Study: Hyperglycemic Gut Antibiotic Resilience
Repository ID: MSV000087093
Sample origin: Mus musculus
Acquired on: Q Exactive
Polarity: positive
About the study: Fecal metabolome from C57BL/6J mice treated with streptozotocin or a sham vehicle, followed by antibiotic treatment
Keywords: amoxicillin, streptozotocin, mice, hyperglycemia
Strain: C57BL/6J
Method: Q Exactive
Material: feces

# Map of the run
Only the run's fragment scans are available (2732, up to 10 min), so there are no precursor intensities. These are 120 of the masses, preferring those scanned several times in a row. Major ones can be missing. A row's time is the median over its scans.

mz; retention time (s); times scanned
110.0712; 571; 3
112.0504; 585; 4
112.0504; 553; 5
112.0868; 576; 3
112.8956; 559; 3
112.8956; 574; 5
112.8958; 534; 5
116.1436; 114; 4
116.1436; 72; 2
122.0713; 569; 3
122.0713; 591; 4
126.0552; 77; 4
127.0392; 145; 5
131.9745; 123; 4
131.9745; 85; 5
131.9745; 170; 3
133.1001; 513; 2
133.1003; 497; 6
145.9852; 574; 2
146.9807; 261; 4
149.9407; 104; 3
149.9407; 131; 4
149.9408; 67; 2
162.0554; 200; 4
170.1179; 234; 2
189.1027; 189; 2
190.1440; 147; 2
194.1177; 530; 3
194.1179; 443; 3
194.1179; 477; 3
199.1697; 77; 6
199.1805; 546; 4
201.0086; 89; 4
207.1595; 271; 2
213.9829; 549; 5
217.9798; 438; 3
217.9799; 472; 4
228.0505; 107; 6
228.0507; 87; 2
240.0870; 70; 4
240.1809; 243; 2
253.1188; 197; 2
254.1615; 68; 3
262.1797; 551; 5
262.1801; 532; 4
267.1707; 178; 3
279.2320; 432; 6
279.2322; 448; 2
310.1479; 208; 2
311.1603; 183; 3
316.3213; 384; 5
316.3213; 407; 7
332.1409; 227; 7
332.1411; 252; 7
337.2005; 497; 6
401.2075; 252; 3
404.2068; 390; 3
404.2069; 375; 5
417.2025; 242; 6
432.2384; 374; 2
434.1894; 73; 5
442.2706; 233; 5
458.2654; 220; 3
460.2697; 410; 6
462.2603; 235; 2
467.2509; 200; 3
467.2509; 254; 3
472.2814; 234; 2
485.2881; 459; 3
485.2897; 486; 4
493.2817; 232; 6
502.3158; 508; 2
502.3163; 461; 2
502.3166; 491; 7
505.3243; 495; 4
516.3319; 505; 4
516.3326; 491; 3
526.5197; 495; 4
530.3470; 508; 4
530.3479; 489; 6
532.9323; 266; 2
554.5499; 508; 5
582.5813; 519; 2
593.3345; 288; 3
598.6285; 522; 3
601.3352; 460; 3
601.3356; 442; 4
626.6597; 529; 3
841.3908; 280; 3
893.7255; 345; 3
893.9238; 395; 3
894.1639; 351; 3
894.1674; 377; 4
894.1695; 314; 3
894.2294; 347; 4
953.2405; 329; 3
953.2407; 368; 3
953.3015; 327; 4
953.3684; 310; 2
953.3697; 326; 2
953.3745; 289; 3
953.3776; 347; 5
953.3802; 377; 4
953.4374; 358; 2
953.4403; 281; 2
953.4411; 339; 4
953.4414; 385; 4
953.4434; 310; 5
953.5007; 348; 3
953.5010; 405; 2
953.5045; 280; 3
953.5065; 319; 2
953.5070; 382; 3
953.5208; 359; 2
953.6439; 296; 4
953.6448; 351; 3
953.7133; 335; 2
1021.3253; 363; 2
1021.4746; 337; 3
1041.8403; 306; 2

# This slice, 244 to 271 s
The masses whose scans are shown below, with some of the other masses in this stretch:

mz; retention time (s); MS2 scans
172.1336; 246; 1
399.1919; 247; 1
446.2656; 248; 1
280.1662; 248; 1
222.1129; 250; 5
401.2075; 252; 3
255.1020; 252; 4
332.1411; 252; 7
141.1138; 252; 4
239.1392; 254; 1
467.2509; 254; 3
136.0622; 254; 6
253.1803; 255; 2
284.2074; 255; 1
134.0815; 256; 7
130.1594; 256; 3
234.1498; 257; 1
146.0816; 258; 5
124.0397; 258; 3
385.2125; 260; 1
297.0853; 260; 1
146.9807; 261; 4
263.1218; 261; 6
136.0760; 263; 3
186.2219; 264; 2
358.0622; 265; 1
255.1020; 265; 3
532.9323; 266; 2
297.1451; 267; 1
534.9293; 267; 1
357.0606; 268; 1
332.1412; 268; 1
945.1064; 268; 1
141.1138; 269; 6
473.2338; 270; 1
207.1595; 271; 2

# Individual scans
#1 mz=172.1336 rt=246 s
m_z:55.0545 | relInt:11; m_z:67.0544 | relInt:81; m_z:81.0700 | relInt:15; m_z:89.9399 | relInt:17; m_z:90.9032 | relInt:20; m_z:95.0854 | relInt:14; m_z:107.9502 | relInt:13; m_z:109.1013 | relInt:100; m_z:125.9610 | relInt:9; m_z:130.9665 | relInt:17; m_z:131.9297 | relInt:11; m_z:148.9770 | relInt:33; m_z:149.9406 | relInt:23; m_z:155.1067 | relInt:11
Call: Ion C9H18NO2+, likely [M+NH4]+ of C9H14O2; structure open.
Peak formulas, by exact mass:
- 55.0545 C4H7+
- 67.0544 C5H7+
- 81.0700 C6H9+
- 95.0854 C7H11+
- 109.1013 C8H13+
- 155.1067 C9H15O2+

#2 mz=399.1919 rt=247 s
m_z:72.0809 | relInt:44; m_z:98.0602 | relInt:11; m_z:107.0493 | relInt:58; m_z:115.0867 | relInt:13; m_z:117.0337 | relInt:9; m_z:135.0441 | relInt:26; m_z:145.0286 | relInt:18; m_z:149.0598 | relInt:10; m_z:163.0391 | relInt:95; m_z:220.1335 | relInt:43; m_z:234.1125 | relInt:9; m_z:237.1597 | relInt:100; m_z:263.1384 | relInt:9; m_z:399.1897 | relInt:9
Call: Ion C22H27N2O5+, likely [M+H]+ of C22H26N2O5; structure open. Likely class: Cinnamic acids and derivatives.
Possible structures for C22H26N2O5 [M+H]+ (probability):
- 22% O=C(C=Cc1ccc(O)c(O)c1)NCCCCNC(=O)CCc1ccc(O)cc1 (in silico)
- 78% not listed
Peak formulas, by exact mass:
- 72.0809 C4H10N+
- 98.0602 C5H8NO+
- 107.0493 C7H7O+
- 115.0867 C5H11N2O+
- 117.0337 C8H5O+
- 135.0441 C8H7O2+
- 145.0286 C9H5O2+
- 149.0598 C9H9O2+
- 163.0391 C9H7O3+
- 220.1335 C13H18NO2+
- 234.1125 C13H16NO3+
- 237.1597 C13H21N2O2+
- 263.1384 C14H19N2O3+
- 399.1897 C22H27N2O5+ (precursor)

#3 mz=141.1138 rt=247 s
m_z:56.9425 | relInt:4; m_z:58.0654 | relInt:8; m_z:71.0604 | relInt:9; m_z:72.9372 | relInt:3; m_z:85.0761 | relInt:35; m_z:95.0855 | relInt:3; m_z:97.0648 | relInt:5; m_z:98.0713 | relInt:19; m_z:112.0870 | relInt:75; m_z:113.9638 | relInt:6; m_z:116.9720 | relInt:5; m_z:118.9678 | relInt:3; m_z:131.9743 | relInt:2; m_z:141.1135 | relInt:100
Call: Neutral formula C6H12N4 ([M+H]+); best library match Methenamine, SMILES C1N2CN3CN1CN(C2)C3. Belongs to Organoheterocyclic compounds > Triazinanes.
Peak formulas, by exact mass:
- 58.0654 C3H8N+
- 71.0604 C3H7N2+
- 85.0761 C4H9N2+
- 98.0713 C4H8N3+
- 112.0870 C5H10N3+
- 141.1135 C6H13N4+ (precursor)

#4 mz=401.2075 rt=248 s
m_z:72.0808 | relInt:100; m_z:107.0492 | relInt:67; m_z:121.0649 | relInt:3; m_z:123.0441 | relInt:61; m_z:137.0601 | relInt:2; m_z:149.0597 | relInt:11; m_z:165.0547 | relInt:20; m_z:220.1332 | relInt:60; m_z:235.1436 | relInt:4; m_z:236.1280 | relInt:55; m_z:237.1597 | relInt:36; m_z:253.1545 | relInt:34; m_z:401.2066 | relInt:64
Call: Ion C22H29N2O5+, likely [M+H]+ of C22H28N2O5; structure open. Likely class: Phenols.
Possible structures for C22H28N2O5 [M+H]+ (probability):
- 21% O=C(CCc1ccc(O)cc1)NCCCCNC(=O)CCc1ccc(O)c(O)c1 (in silico)
- 79% not listed
Peak formulas, by exact mass:
- 72.0808 C4H10N+
- 107.0492 C7H7O+
- 123.0441 C7H7O2+
- 149.0597 C9H9O2+
- 165.0547 C9H9O3+
- 220.1332 C13H18NO2+
- 236.1280 C13H18NO3+
- 237.1597 C13H21N2O2+
- 253.1545 C13H21N2O3+
- 401.2066 C22H29N2O5+ (precursor)

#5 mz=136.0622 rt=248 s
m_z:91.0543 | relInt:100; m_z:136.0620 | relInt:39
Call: Best ion formula, uncertain: C5H6N5+. Much of the strong signal is not assigned to this ion.

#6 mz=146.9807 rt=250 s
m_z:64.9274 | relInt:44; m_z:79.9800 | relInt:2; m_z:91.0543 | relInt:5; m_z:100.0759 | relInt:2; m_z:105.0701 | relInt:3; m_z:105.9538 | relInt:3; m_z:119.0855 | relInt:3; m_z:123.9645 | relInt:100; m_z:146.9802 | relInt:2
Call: Likely inorganic or metal-containing ion.

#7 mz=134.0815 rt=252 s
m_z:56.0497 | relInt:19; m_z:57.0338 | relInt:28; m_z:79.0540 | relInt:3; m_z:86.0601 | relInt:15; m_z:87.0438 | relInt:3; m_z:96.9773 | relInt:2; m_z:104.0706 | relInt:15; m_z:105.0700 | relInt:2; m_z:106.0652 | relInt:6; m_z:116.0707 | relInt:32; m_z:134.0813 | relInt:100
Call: Ion C5H12NO3+, likely [M+H]+ of C5H11NO3; structure open.
Possible structures for C5H11NO3 [M+H]+ (probability):
- 30% [4-(hydroxymethyl)-1,3-oxazolidin-4-yl]methanol, OCC1(CO)COCN1
- 5% 6-amino-1,3-dioxepan-5-ol, NC1COCOCC1O
- 65% not listed
Peak formulas, by exact mass:
- 56.0497 C3H6N+
- 57.0338 C3H5O+
- 86.0601 C4H8NO+
- 87.0438 C4H7O2+
- 104.0706 C4H10NO2+
- 116.0707 C5H10NO2+
- 134.0813 C5H12NO3+ (precursor)

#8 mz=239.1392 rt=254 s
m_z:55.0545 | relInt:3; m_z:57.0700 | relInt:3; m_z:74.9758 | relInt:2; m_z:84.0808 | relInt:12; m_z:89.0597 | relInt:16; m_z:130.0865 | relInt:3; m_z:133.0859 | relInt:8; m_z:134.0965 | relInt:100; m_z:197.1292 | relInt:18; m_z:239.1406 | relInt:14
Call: Best ion formula, uncertain: C12H19N2O3+. Likely class: Carboxylic acids and derivatives.
Possible structures for C12H18N2O3 [M+H]+ (probability):
- 17% CC(=O)NC(CCCCn1cccc1)C(=O)O (in silico)
- 83% not listed
Peak formulas, by exact mass:
- 84.0808 C5H10N+
- 134.0965 C9H12N+
- 197.1292 C10H17N2O2+
- 239.1406 C12H19N2O3+ (precursor)

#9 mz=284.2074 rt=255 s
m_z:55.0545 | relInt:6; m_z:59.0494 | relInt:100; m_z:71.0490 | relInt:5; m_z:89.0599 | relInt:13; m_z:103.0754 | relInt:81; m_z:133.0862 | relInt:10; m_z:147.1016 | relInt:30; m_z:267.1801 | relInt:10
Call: Likely 2,5,8,11,14,17-Hexaoxaoctadecane, COCCOCCOCCOCCOCCOC (C12H26O6, [M+NH4]+). Likely class: Organooxygen compounds.
Possible structures for C12H26O6 [M+NH4]+ (probability):
- 86% 2,5,8,11,14,17-Hexaoxaoctadecane, COCCOCCOCCOCCOCCOC
- 14% not listed
Peak formulas, by exact mass:
- 55.0545 C4H7+
- 59.0494 C3H7O+
- 71.0490 C4H7O+
- 89.0599 C4H9O2+ from *COCCOC
- 103.0754 C5H11O2+ from *CCOCCOC
- 133.0862 C6H13O3+ from *COCCOCCOC
- 147.1016 C7H15O3+ from *CCOCCOCCOC
- 267.1801 C12H27O6+

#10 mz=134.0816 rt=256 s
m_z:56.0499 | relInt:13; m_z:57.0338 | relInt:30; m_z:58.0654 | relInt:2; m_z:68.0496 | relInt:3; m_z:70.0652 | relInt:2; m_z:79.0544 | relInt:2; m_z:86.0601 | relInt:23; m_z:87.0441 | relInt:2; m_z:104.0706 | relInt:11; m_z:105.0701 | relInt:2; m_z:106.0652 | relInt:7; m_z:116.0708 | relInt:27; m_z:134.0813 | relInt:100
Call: Ion C5H12NO3+, likely [M+H]+ of C5H11NO3; structure open.
Possible structures for C5H11NO3 [M+H]+ (probability):
- 30% [4-(hydroxymethyl)-1,3-oxazolidin-4-yl]methanol, OCC1(CO)COCN1
- 5% 6-amino-1,3-dioxepan-5-ol, NC1COCOCC1O
- 65% not listed
Peak formulas, by exact mass:
- 56.0499 C3H6N+
- 57.0338 C3H5O+
- 58.0654 C3H8N+
- 68.0496 C4H6N+
- 70.0652 C4H8N+
- 86.0601 C4H8NO+
- 87.0441 C4H7O2+
- 104.0706 C4H10NO2+
- 116.0708 C5H10NO2+
- 134.0813 C5H12NO3+ (precursor)

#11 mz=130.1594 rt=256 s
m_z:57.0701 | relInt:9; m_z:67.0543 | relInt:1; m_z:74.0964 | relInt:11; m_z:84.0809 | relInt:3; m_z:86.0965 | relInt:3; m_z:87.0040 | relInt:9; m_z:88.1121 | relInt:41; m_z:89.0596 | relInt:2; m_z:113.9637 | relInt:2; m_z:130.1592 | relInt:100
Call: Composition C8H20N+; not identified further. Likely class: Organonitrogen compounds.
Peak formulas, by exact mass:
- 57.0701 C4H9+
- 74.0964 C4H12N+
- 86.0965 C5H12N+
- 88.1121 C5H14N+
- 130.1592 C8H20N+ (precursor)

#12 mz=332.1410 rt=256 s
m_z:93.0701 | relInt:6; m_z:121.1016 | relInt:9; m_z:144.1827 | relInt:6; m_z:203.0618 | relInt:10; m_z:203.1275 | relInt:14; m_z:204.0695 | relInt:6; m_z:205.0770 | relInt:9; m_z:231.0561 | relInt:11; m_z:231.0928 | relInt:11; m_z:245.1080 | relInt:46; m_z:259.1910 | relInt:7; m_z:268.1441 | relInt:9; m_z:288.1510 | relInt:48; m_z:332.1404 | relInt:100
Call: Ion C17H19FN3O3+, likely [M+H]+ of C17H18FN3O3; structure open. Likely class: Quinolines and derivatives.
Peak formulas, by exact mass:
- 93.0701 C7H9+
- 203.0618 C11H8FN2O+
- 204.0695 C11H9FN2O+•
- 231.0561 C12H8FN2O2+
- 268.1441 C16H18N3O+
- 288.1510 C16H19FN3O+
- 332.1404 C17H19FN3O3+ (precursor)

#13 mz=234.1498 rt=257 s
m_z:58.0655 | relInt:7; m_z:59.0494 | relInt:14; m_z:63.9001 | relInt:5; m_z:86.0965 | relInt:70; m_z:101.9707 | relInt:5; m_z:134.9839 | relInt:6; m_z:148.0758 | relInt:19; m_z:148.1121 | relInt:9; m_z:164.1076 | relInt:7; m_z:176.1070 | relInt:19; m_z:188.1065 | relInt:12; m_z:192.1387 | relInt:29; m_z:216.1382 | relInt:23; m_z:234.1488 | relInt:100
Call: Composition C14H20NO2+; not identified further.
Peak formulas, by exact mass:
- 58.0655 C3H8N+
- 59.0494 C3H7O+
- 86.0965 C5H12N+
- 148.0758 C9H10NO+
- 148.1121 C10H14N+
- 164.1076 C10H14NO+
- 176.1070 C11H14NO+
- 188.1065 C12H14NO+
- 192.1387 C12H18NO+
- 216.1382 C14H18NO+
- 234.1488 C14H20NO2+ (precursor)

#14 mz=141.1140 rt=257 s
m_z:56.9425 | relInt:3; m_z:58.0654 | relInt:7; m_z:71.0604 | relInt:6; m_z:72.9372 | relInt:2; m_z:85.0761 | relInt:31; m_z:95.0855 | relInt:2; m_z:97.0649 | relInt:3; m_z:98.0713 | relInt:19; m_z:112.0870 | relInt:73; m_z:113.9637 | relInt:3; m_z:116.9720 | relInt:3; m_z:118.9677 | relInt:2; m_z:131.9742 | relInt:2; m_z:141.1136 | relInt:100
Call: Putatively Methenamine (C6H12N4, [M+H]+): C1N2CN3CN1CN(C2)C3. Belongs to Organoheterocyclic compounds / Triazinanes.
Peak formulas, by exact mass:
- 58.0654 C3H8N+
- 71.0604 C3H7N2+
- 85.0761 C4H9N2+
- 98.0713 C4H8N3+
- 112.0870 C5H10N3+
- 141.1136 C6H13N4+ (precursor)

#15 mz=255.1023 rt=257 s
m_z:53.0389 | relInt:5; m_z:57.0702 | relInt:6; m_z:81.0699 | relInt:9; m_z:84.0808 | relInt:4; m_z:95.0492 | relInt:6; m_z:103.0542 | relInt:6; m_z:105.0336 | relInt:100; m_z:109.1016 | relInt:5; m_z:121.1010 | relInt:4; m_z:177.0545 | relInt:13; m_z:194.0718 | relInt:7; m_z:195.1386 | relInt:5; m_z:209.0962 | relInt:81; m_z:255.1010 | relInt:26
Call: Level 2: Ketoprofen | C16H14O3 | [M+H]+ | CC(C(=O)O)c1cccc(C(=O)c2ccccc2)c1. (Benzenoids / Benzene and substituted derivatives).
Peak formulas, by exact mass:
- 53.0389 C4H5+
- 95.0492 C6H7O+
- 103.0542 C8H7+
- 105.0336 C7H5O+ benzoyl
- 177.0545 C10H9O3+ from *C(=O)c1cccc(C(C)C(=O)O)c1
- 209.0962 C15H13O+
- 255.1010 C16H15O3+ (precursor)

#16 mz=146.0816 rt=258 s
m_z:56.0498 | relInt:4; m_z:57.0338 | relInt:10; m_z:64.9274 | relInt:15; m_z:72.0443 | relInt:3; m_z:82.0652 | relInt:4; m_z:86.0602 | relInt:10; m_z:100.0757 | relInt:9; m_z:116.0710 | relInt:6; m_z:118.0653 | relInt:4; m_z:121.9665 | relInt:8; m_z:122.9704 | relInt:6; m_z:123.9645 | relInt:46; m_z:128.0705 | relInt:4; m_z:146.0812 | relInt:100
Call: Ion C6H12NO3+, likely [M+H]+ of C6H11NO3; structure open.

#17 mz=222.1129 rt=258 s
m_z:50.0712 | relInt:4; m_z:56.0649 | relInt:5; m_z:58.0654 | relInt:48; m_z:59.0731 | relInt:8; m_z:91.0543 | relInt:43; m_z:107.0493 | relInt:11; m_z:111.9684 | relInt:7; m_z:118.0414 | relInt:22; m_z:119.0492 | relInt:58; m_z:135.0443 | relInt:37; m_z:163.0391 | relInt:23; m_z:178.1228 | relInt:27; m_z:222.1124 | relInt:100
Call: Composition C12H16NO3+; not identified further.
Peak formulas, by exact mass:
- 58.0654 C3H8N+
- 91.0543 C7H7+
- 107.0493 C7H7O+
- 118.0414 C8H6O+•
- 119.0492 C8H7O+
- 135.0443 C8H7O2+
- 163.0391 C9H7O3+
- 178.1228 C11H16NO+
- 222.1124 C12H16NO3+ (precursor)

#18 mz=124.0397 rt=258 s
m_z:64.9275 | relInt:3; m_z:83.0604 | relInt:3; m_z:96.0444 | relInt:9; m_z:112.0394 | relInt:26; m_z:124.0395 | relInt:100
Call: Ion C6H6NO2+, likely [M+H]+ of C6H5NO2; structure open.
Possible structures for C6H5NO2 [M+H]+ (probability):
- 8% 5-hydroxypyridine-2-carbaldehyde, O=Cc1ccc(O)cn1
- 5% Isonicotinic acid, O=C(O)c1ccncc1
- 4% 4-oxopyridine-1-carbaldehyde, O=Cn1ccc(=O)cc1
- 83% not listed
Peak formulas, by exact mass:
- 96.0444 C5H6NO+
- 124.0395 C6H6NO2+ (precursor)

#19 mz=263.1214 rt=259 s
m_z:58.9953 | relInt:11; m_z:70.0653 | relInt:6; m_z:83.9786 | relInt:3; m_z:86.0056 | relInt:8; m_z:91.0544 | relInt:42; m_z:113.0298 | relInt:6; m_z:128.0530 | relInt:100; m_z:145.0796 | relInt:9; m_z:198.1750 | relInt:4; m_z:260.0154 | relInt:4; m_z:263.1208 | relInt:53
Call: Ion C14H19N2OS+, likely [M+H]+ of C14H18N2OS; structure open.
Possible structures for C14H18N2OS [M+H]+ (probability):
- 6% 2-phenyl-N-(piperidine-1-carbothioyl)acetamide, O=C(Cc1ccccc1)NC(=S)N1CCCCC1
- 4% CC(C)C1=NC(NC(=O)Cc2ccccc2)CS1 (in silico)
- 90% not listed
Peak formulas, by exact mass:
- 58.9953 C2H3S+
- 70.0653 C4H8N+
- 86.0056 C3H4NS+
- 91.0544 C7H7+
- 128.0530 C6H10NS+
- 145.0796 C6H13N2S+
- 263.1208 C14H19N2OS+ (precursor)

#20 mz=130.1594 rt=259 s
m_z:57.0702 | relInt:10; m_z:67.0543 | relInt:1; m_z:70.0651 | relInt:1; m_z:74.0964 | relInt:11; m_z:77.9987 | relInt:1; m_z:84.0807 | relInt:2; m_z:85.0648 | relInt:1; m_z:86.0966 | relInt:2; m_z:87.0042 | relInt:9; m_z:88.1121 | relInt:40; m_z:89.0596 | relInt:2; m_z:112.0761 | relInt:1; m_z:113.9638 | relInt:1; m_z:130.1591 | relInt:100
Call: Composition C8H20N+; not identified further. Likely class: Organonitrogen compounds.
Peak formulas, by exact mass:
- 57.0702 C4H9+
- 74.0964 C4H12N+
- 86.0966 C5H12N+
- 88.1121 C5H14N+
- 130.1591 C8H20N+ (precursor)

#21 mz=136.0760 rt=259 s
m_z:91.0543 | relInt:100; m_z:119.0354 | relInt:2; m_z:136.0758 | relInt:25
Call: Composition C8H10NO+; not identified further. Likely class: Benzene and substituted derivatives.
Peak formulas, by exact mass:
- 91.0543 C7H7+

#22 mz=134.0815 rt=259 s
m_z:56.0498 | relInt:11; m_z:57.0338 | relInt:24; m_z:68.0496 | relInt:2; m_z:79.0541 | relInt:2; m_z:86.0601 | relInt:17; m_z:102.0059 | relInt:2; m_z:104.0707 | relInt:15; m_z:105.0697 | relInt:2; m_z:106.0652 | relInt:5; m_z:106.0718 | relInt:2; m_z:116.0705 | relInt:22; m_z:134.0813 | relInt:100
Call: Ion C5H12NO3+, likely [M+H]+ of C5H11NO3; structure open.
Possible structures for C5H11NO3 [M+H]+ (probability):
- 30% [4-(hydroxymethyl)-1,3-oxazolidin-4-yl]methanol, OCC1(CO)COCN1
- 5% 6-amino-1,3-dioxepan-5-ol, NC1COCOCC1O
- 65% not listed
Peak formulas, by exact mass:
- 56.0498 C3H6N+
- 57.0338 C3H5O+
- 68.0496 C4H6N+
- 86.0601 C4H8NO+
- 104.0707 C4H10NO2+
- 116.0705 C5H10NO2+
- 134.0813 C5H12NO3+ (precursor)

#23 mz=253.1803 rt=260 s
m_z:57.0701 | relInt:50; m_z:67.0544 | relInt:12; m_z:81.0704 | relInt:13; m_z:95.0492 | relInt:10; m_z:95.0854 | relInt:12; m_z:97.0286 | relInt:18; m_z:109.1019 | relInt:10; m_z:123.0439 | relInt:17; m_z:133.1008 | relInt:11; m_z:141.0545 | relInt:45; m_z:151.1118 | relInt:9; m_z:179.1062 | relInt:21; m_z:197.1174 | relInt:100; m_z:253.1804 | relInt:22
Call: Ion C15H25O3+, likely [M+H]+ of C15H24O3; structure open.
Possible structures for C15H24O3 [M+H]+ (probability):
- 9% 5,7-ditert-butyl-8-oxabicyclo[3.2.1]octane-3,6-dione, CC(C)(C)C1C(=O)C2(C(C)(C)C)CC(=O)CC1O2
- 4% CC(C)(C)CC(=O)C=CC=CC(=O)OC(C)(C)C (in silico)
- 87% not listed
Peak formulas, by exact mass:
- 57.0701 C4H9+
- 67.0544 C5H7+
- 81.0704 C6H9+
- 95.0492 C6H7O+
- 95.0854 C7H11+
- 97.0286 C5H5O2+
- 109.1019 C8H13+
- 123.0439 C7H7O2+
- 133.1008 C10H13+
- 141.0545 C7H9O3+
- 151.1118 C10H15O+
- 179.1062 C11H15O2+
- 197.1174 C11H17O3+
- 253.1804 C15H25O3+ (precursor)

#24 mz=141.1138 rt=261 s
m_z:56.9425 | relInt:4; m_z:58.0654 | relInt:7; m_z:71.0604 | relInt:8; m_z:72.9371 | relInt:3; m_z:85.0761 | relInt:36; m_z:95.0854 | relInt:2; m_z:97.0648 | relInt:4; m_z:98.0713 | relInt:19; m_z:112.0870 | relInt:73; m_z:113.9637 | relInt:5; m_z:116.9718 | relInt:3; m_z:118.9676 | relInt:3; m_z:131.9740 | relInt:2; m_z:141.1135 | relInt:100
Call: Methenamine, C6H12N4, [M+H]+, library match (level 2). SMILES C1N2CN3CN1CN(C2)C3.
Peak formulas, by exact mass:
- 58.0654 C3H8N+
- 71.0604 C3H7N2+
- 85.0761 C4H9N2+
- 98.0713 C4H8N3+
- 112.0870 C5H10N3+
- 141.1135 C6H13N4+ (precursor)

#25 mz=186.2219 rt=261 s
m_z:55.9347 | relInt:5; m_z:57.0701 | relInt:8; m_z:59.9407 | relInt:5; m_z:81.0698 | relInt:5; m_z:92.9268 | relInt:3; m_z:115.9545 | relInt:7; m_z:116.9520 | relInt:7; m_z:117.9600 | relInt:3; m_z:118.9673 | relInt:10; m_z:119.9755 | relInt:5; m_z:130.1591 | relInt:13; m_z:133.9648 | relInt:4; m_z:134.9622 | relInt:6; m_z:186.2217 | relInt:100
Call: Composition C12H28N+; not identified further.

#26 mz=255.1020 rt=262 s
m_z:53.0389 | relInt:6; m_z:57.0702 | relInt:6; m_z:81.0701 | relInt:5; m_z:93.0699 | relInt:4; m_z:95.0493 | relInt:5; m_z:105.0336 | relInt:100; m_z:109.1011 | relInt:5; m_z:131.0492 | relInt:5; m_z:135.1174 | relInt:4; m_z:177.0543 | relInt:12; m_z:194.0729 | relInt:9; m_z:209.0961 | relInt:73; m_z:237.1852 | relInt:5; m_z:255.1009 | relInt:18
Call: [M+H]+, C16H14O3, CC(C(=O)O)c1cccc(C(=O)c2ccccc2)c1, Ketoprofen [level 2].
Peak formulas, by exact mass:
- 53.0389 C4H5+
- 93.0699 C7H9+
- 95.0493 C6H7O+
- 105.0336 C7H5O+ benzoyl
- 131.0492 C9H7O+
- 177.0543 C10H9O3+ from *C(=O)c1cccc(C(C)C(=O)O)c1
- 209.0961 C15H13O+
- 255.1009 C16H15O3+ (precursor)

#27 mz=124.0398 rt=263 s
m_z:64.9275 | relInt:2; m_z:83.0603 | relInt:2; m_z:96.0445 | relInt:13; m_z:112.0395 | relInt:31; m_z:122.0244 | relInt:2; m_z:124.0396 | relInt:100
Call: Ion C6H6NO2+, likely [M+H]+ of C6H5NO2; structure open.
Possible structures for C6H5NO2 [M+H]+ (probability):
- 15% 2H-pyrano[2,3-d][1,3]oxazole, C1=COC2=NCOC2=C1
- 5% Isonicotinic acid, O=C(O)c1ccncc1
- 4% 4-oxopyridine-1-carbaldehyde, O=Cn1ccc(=O)cc1
- 76% not listed
Peak formulas, by exact mass:
- 96.0445 C5H6NO+
- 124.0396 C6H6NO2+ (precursor)

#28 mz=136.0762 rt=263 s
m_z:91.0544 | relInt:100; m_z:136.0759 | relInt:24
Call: Composition C8H10NO+; not identified further. Likely class: Benzene and substituted derivatives.
Peak formulas, by exact mass:
- 91.0544 C7H7+

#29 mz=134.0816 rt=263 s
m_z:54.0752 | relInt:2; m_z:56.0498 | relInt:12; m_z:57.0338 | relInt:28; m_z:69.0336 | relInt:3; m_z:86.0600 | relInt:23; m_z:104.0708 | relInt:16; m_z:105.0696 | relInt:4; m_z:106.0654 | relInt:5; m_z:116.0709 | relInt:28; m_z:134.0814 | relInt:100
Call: Ion C5H12NO3+, likely [M+H]+ of C5H11NO3; structure open.
Possible structures for C5H11NO3 [M+H]+ (probability):
- 30% [4-(hydroxymethyl)-1,3-oxazolidin-4-yl]methanol, OCC1(CO)COCN1
- 5% 6-amino-1,3-dioxepan-5-ol, NC1COCOCC1O
- 65% not listed
Peak formulas, by exact mass:
- 56.0498 C3H6N+
- 57.0338 C3H5O+
- 69.0336 C4H5O+
- 86.0600 C4H8NO+
- 104.0708 C4H10NO2+
- 116.0709 C5H10NO2+
- 134.0814 C5H12NO3+ (precursor)

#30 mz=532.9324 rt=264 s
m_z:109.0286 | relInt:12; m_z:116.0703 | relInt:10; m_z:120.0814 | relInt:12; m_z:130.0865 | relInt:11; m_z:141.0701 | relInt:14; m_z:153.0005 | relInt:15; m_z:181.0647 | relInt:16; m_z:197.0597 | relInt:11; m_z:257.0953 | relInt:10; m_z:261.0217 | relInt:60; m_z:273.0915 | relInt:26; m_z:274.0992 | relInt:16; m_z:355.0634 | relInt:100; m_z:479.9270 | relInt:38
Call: Fragments with one fitting formula: 141.0701 C11H9+, 130.0865 C6H12NO2+, 116.0703 C5H10NO2+, 109.0286 C6H5O2+. No confident formula. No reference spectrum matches.

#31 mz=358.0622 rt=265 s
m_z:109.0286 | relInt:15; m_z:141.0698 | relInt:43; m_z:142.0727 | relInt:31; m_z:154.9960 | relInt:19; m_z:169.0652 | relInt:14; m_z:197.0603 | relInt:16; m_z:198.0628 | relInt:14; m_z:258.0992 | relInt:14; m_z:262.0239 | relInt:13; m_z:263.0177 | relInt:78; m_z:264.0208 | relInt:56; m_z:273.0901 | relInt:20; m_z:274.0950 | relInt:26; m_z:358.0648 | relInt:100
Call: Likely metal adduct ion.

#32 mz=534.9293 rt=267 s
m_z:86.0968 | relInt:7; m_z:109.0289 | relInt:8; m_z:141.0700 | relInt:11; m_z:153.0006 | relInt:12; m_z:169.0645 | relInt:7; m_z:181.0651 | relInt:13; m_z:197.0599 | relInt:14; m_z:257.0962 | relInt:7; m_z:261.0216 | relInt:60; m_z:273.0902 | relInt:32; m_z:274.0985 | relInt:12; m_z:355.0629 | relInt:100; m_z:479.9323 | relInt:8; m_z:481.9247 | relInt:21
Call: Fragments with one fitting formula: 141.0700 C11H9+, 109.0289 C6H5O2+, 86.0968 C5H12N+. No confident formula. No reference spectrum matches.

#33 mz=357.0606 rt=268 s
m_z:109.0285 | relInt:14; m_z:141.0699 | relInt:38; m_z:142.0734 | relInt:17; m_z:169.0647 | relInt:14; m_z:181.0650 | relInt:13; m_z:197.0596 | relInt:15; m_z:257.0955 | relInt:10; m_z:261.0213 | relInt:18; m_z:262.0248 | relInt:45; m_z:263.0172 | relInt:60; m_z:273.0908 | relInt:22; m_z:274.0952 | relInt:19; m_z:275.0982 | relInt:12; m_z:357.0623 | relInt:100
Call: Likely calcium adduct ion: CaC13H16N3O5Na+.

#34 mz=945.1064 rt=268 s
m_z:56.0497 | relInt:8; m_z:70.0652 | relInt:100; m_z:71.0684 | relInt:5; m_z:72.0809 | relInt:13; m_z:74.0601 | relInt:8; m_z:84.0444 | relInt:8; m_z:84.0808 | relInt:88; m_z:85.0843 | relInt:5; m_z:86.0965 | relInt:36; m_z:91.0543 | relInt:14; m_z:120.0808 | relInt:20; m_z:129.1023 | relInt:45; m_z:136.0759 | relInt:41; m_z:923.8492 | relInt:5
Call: Fragments with one fitting formula: 91.0543 C7H7+, 86.0965 C5H12N+, 84.0808 C5H10N+, 84.0444 C4H6NO+, 74.0601 C3H8NO+, 72.0809 C4H10N+, 70.0652 C4H8N+, 56.0497 C3H6N+. Possible markers: 86.0965 (leucine or isoleucine immonium), 84.0808 (lysine or pipecolate immonium), 70.0652 (proline immonium). No confident formula. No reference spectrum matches.

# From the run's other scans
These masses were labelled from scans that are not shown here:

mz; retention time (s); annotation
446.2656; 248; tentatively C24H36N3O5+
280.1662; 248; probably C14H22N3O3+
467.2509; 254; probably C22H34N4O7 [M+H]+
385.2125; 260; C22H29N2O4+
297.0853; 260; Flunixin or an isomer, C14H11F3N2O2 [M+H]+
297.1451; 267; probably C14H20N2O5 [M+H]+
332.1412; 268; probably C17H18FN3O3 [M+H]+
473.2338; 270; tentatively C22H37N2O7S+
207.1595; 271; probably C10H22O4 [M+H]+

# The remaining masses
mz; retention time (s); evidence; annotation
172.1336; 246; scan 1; probably C9H14O2 [M+NH4]+
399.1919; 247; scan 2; probably C22H26N2O5 [M+H]+
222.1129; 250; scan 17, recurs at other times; C12H16NO3+ (perhaps background, or a peak's tail)
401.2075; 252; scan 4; probably C22H28N2O5 [M+H]+
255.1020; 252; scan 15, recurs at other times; putatively Ketoprofen, C16H14O3 [M+H]+ (perhaps background, or a peak's tail)
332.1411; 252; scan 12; probably C17H18FN3O3 [M+H]+
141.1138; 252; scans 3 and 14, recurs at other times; putatively Methenamine, C6H12N4 [M+H]+, usually a lab contaminant (perhaps background, or a peak's tail)
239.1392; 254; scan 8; tentatively C12H19N2O3+
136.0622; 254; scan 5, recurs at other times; tentatively C5H6N5+ (the spectrum may be mixed) (perhaps background, or a peak's tail)
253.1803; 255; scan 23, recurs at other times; probably C15H24O3 [M+H]+ (perhaps background, or a peak's tail)
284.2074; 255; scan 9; likely 2,5,8,11,14,17-Hexaoxaoctadecane, C12H26O6 [M+NH4]+, usually a lab contaminant
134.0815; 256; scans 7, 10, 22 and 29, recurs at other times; probably C5H11NO3 [M+H]+ (perhaps background, or a peak's tail)
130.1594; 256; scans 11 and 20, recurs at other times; C8H20N+ (perhaps background, or a peak's tail)
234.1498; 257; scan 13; C14H20NO2+
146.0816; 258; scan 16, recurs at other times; probably C6H11NO3 [M+H]+ (perhaps background, or a peak's tail)
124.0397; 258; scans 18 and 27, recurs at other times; probably C6H5NO2 [M+H]+ (perhaps background, or a peak's tail)
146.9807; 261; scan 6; probably an inorganic or metal-containing ion
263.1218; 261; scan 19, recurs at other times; probably C14H18N2OS [M+H]+ (perhaps background, or a peak's tail)
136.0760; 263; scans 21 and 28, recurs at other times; C8H10NO+ (perhaps background, or a peak's tail)
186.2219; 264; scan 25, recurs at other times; probably C12H28N+ (perhaps background, or a peak's tail)
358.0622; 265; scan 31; probably a metal adduct ion
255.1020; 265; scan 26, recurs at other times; putatively Ketoprofen, C16H14O3 [M+H]+ (perhaps background, or a peak's tail)
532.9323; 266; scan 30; not assigned
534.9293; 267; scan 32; not assigned
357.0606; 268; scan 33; probably a calcium adduct ion
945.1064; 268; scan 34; not assigned
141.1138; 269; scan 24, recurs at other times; putatively Methenamine, C6H12N4 [M+H]+, usually a lab contaminant (perhaps background, or a peak's tail)